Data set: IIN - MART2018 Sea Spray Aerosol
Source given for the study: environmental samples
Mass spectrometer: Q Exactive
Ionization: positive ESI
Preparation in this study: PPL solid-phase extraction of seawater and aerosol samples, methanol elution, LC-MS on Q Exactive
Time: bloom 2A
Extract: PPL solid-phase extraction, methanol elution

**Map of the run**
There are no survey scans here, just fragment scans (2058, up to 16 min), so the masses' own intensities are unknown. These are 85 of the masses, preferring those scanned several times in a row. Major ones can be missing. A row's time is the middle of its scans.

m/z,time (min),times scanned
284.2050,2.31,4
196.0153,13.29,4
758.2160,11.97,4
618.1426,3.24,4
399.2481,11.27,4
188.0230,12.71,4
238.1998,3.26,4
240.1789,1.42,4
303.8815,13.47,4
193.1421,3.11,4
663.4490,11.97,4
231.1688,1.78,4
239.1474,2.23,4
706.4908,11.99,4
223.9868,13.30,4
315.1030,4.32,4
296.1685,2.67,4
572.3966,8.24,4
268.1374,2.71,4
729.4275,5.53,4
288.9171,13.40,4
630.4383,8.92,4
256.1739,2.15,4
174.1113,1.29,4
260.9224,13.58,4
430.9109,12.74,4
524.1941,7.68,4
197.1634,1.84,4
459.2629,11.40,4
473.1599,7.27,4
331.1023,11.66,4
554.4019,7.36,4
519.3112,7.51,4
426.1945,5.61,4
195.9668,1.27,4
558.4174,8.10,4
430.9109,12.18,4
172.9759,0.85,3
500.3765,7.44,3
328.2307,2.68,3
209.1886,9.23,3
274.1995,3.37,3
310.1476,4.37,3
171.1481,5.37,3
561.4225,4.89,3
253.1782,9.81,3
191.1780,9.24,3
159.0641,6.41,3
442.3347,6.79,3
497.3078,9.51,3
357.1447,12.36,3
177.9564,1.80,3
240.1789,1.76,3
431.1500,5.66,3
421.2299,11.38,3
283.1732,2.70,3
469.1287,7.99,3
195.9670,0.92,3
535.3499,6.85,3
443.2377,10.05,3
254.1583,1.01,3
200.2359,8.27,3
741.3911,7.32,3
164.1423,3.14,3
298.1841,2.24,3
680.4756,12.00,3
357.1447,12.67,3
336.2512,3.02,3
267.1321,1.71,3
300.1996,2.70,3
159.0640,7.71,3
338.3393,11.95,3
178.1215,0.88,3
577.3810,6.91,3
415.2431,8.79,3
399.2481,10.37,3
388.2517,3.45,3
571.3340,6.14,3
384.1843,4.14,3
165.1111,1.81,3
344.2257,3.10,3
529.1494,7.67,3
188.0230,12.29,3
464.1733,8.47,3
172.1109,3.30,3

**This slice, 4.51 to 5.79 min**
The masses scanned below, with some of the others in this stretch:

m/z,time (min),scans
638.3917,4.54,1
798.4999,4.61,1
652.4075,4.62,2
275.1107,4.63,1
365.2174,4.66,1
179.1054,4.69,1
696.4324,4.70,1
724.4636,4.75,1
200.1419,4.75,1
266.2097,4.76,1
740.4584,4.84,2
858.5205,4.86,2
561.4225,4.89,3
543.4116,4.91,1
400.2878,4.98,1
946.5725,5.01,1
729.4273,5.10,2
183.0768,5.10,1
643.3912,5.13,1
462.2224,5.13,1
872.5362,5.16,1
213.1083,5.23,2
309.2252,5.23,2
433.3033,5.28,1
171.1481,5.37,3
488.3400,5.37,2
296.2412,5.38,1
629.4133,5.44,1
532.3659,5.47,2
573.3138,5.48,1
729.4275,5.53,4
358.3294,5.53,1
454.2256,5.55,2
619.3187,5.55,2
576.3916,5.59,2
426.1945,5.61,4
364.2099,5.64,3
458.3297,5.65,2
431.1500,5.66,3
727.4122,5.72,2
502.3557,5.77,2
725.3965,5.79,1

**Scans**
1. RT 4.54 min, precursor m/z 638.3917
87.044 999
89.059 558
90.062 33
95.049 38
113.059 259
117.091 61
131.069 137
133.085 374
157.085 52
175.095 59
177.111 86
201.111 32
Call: Tentative composition C27H60NO15+. (p = 0.72)

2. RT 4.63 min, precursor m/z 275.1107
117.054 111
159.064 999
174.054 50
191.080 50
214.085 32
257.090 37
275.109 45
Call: Tentative composition C12H19O7+. (p = 0.70).
Possible structures for C12H18O7 [M+H]+ (probability): 17% 2,3-diacetyloxypropyl 4-oxopentanoate, CC(=O)CCC(=O)OCC(COC(C)=O)OC(C)=O | 9% CC(=O)CCC(=O)OC(COC(C)=O)COC(C)=O (in silico) | 74% not listed

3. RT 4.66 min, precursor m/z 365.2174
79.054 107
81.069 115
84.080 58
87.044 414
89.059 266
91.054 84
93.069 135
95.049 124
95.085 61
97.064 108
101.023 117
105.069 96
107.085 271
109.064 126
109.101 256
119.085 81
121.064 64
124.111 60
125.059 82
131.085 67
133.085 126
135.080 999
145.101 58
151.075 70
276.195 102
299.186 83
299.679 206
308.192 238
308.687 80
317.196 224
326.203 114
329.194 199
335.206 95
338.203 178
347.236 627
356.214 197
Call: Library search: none. No confident formula. Low-mass fragments fit 135.080 C9H11O+, 109.101 C8H13+, 107.085 C8H11+, 89.059 C4H9O2+, 87.044 C4H7O2+.

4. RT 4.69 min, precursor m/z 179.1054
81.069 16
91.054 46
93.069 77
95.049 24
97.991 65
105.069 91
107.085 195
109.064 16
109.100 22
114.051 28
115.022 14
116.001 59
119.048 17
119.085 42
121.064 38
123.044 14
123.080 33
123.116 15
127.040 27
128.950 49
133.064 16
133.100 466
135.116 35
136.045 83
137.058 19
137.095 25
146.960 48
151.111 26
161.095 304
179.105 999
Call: C11H15O2+; most likely C11H14O2 as [M+H]+. No structure assigned. (p = 0.75).
Possible structures (probability): 19% Loliolide, CC1(C)CC(O)CC2(C)OC(=O)C=C12 as [M+H-H2O]+ | 4% 4a,7-dimethyl-6,8a-dihydro-5H-chromen-2-one, CC1=CC2OC(=O)C=CC2(C)CC1 as [M+H]+ | 77% not listed

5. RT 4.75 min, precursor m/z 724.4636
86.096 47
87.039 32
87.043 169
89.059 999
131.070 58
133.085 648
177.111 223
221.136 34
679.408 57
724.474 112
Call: Tentative composition C32H70NO16+. (p = 0.59).
Possible structures for C32H66O16 [M+NH4]+ (probability): 11% OCCOCCOCCOCCOCCOCCOCCOCCCCOCCOCCOCCOCCOCCOCCOCCO (in silico) | 4% CCOCCOCCOCCOCCOCCOCCOCCOCCOCCOCCOCCOCCOCCOCCOCCO | 85% not listed

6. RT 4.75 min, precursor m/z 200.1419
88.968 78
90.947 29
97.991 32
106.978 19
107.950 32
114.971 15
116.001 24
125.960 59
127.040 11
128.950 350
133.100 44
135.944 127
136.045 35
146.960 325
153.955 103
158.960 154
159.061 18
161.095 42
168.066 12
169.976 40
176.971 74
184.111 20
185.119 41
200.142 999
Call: Reads as inorganic or metal-containing ion. (p = 0.80)

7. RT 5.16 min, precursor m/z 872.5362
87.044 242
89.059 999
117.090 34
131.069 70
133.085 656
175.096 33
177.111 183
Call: [M+NH4]+ of C38H78O20, probably OCCOCCOCCOCCOCCOCCOCCOCCOCCOCCOCCOCCOCCOCCOCCOCCOCCOCCOCCO. (p = 0.73). Likely class: Organooxygen compounds.
Possible structures for C38H78O20 [M+NH4]+ (probability): 73% OCCOCCOCCOCCOCCOCCOCCOCCOCCOCCOCCOCCOCCOCCOCCOCCOCCOCCOCCO | 27% not listed

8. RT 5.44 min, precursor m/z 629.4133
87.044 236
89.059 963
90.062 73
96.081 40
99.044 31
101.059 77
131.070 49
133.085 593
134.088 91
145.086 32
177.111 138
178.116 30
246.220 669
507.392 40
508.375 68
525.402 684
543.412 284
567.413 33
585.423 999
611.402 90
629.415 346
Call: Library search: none. No confident formula. Neutral losses: CO2 to 585.423, C3H2O3 to 543.412. Low-mass fragments fit 133.085 C6H13O3+, 101.059 C5H9O2+, 89.059 C4H9O2+, 87.044 C4H7O2+.

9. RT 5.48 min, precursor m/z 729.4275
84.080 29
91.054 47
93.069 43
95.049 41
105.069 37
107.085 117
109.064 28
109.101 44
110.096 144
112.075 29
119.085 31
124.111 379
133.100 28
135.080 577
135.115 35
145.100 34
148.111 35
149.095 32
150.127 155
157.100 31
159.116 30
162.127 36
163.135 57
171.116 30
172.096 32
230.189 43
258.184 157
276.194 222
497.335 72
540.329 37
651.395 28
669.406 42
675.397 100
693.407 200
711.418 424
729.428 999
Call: C40H61N2O10+; most likely C40H60N2O10 as [M+H]+. No structure assigned. (p = 0.85)

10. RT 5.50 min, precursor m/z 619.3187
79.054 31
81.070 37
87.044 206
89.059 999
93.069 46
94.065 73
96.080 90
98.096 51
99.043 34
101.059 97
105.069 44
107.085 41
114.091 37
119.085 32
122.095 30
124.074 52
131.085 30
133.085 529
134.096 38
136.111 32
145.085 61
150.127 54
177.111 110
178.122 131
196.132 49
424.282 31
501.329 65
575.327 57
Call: Tentative composition C32H47N2O10+. (p = 0.60)

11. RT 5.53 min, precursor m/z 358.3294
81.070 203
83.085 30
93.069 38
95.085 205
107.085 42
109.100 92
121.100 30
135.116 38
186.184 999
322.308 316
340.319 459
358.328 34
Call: C21H44NO3+; most likely C21H43NO3 as [M+H]+. No structure assigned. (p = 0.84)

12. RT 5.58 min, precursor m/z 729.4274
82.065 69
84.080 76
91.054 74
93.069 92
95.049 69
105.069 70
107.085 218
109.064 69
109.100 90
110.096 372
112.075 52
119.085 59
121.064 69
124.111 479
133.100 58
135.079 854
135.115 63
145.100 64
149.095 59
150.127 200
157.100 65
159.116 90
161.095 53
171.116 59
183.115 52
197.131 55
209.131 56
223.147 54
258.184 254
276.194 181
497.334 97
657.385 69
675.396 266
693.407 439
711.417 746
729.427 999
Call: C40H61N2O10+; most likely C40H60N2O10 as [M+H]+. No structure assigned. (p = 0.86)

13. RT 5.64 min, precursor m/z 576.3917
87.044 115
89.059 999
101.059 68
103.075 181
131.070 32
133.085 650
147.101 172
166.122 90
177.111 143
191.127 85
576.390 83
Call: C26H58NO12+; most likely C26H54O12 as [M+NH4]+. No structure assigned. (p = 0.91). Likely class: Organooxygen compounds. A better scan would help confirm this.
Possible structures for C26H54O12 [M+NH4]+ (probability): 14% COCCOCCOCCOCCOCCOCCOCCOCCOCCOCCOCCOC(C)C | 7% CCCCOCCOCCOCCOCCOCCOCCOCCOCCOCCOCCOCCO | 79% not listed

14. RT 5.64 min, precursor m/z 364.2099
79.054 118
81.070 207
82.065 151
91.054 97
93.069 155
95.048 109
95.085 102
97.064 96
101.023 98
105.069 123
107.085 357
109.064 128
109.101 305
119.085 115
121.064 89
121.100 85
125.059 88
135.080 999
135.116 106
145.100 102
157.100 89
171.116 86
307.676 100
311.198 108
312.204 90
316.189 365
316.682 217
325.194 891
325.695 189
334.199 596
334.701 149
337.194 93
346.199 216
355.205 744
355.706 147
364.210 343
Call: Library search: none. No confident formula. Neutral losses: H2O to 346.199, CH2O to 334.199. Low-mass fragments fit 135.080 C9H11O+, 109.101 C8H13+, 107.085 C8H11+, 93.069 C7H9+, 81.070 C6H9+.

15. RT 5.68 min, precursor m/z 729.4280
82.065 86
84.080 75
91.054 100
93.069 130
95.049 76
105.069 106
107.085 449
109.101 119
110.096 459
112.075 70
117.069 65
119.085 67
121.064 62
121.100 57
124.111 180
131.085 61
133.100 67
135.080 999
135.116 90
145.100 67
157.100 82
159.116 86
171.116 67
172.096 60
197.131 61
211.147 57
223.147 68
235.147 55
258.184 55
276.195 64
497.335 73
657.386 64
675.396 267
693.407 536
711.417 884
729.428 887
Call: C40H61N2O10+; most likely C40H60N2O10 as [M+H]+. No structure assigned. (p = 0.76)

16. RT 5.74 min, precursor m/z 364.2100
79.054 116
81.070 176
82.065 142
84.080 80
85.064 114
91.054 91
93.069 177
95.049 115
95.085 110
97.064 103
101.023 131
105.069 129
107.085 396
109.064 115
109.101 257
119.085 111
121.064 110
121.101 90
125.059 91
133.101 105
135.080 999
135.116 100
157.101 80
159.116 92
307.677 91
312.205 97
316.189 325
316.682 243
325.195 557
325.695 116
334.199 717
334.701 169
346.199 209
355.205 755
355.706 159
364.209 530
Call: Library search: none. No confident formula. Neutral losses: H2O to 346.199, CH2O to 334.199. Low-mass fragments fit 135.080 C9H11O+, 109.101 C8H13+, 107.085 C8H11+, 93.069 C7H9+, 81.070 C6H9+.

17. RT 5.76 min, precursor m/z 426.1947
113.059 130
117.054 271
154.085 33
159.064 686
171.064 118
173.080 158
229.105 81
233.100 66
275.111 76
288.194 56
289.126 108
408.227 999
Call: Fragments: 159.064 C7H11O4+, 117.054 C5H9O3+. C17H32NO11+; most likely C17H28O11 as [M+NH4]+. No structure assigned. (p = 0.95)

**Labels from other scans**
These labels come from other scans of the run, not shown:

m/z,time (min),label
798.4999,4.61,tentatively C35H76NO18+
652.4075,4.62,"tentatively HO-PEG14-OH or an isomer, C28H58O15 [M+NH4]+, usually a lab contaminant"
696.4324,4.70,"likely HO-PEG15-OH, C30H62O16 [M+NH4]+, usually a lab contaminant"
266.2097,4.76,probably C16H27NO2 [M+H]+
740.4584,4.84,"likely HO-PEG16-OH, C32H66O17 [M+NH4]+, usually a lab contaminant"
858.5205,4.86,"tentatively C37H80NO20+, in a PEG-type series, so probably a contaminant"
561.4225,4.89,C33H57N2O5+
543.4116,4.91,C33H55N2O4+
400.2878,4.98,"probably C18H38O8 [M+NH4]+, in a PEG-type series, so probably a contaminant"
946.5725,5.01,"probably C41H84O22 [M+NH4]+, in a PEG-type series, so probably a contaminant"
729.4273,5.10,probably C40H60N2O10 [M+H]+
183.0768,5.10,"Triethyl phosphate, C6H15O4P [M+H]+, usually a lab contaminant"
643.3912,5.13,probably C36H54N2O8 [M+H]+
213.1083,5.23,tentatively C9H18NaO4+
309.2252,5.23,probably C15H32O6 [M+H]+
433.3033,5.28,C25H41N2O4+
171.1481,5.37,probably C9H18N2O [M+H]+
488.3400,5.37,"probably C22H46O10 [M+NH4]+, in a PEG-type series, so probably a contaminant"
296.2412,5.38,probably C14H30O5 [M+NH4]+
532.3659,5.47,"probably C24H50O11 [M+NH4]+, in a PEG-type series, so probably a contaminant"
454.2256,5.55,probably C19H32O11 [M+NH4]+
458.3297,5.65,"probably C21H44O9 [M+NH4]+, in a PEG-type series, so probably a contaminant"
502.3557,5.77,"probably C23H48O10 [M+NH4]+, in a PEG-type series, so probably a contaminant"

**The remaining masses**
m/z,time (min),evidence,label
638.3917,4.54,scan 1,"tentatively C27H60NO15+, in a PEG-type series, so probably a contaminant"
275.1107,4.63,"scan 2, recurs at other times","tentatively C12H19O7+ (perhaps background, or a peak's tail)"
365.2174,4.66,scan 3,unlabelled
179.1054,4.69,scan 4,probably C11H14O2 [M+H]+
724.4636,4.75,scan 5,tentatively C32H70NO16+
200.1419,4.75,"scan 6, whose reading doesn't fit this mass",unlabelled
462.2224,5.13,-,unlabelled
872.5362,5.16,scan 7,"likely OCCOCCOCCOCCOCCOCCOCCOCCOCCOCCOCCOCCOCCOCCOCCOCCOCCOCCOCCO, C38H78O20 [M+NH4]+, usually a lab contaminant"
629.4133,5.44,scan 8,unlabelled
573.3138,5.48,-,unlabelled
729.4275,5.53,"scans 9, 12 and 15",probably C40H60N2O10 [M+H]+
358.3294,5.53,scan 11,probably C21H43NO3 [M+H]+
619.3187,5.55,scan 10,tentatively C32H47N2O10+
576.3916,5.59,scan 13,"probably C26H54O12 [M+NH4]+, in a PEG-type series, so probably a contaminant"
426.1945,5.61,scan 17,probably C17H28O11 [M+NH4]+
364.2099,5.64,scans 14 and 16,unlabelled
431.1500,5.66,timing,probably [M+Na]+ of the molecule that gives 426.1945 (C17H28O11)
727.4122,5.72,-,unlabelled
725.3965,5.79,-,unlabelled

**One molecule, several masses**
- At 5.61 min, 2 masses probably come from one molecule, C17H28O11: 426.1945 [M+NH4]+ and 431.1500 [M+Na]+.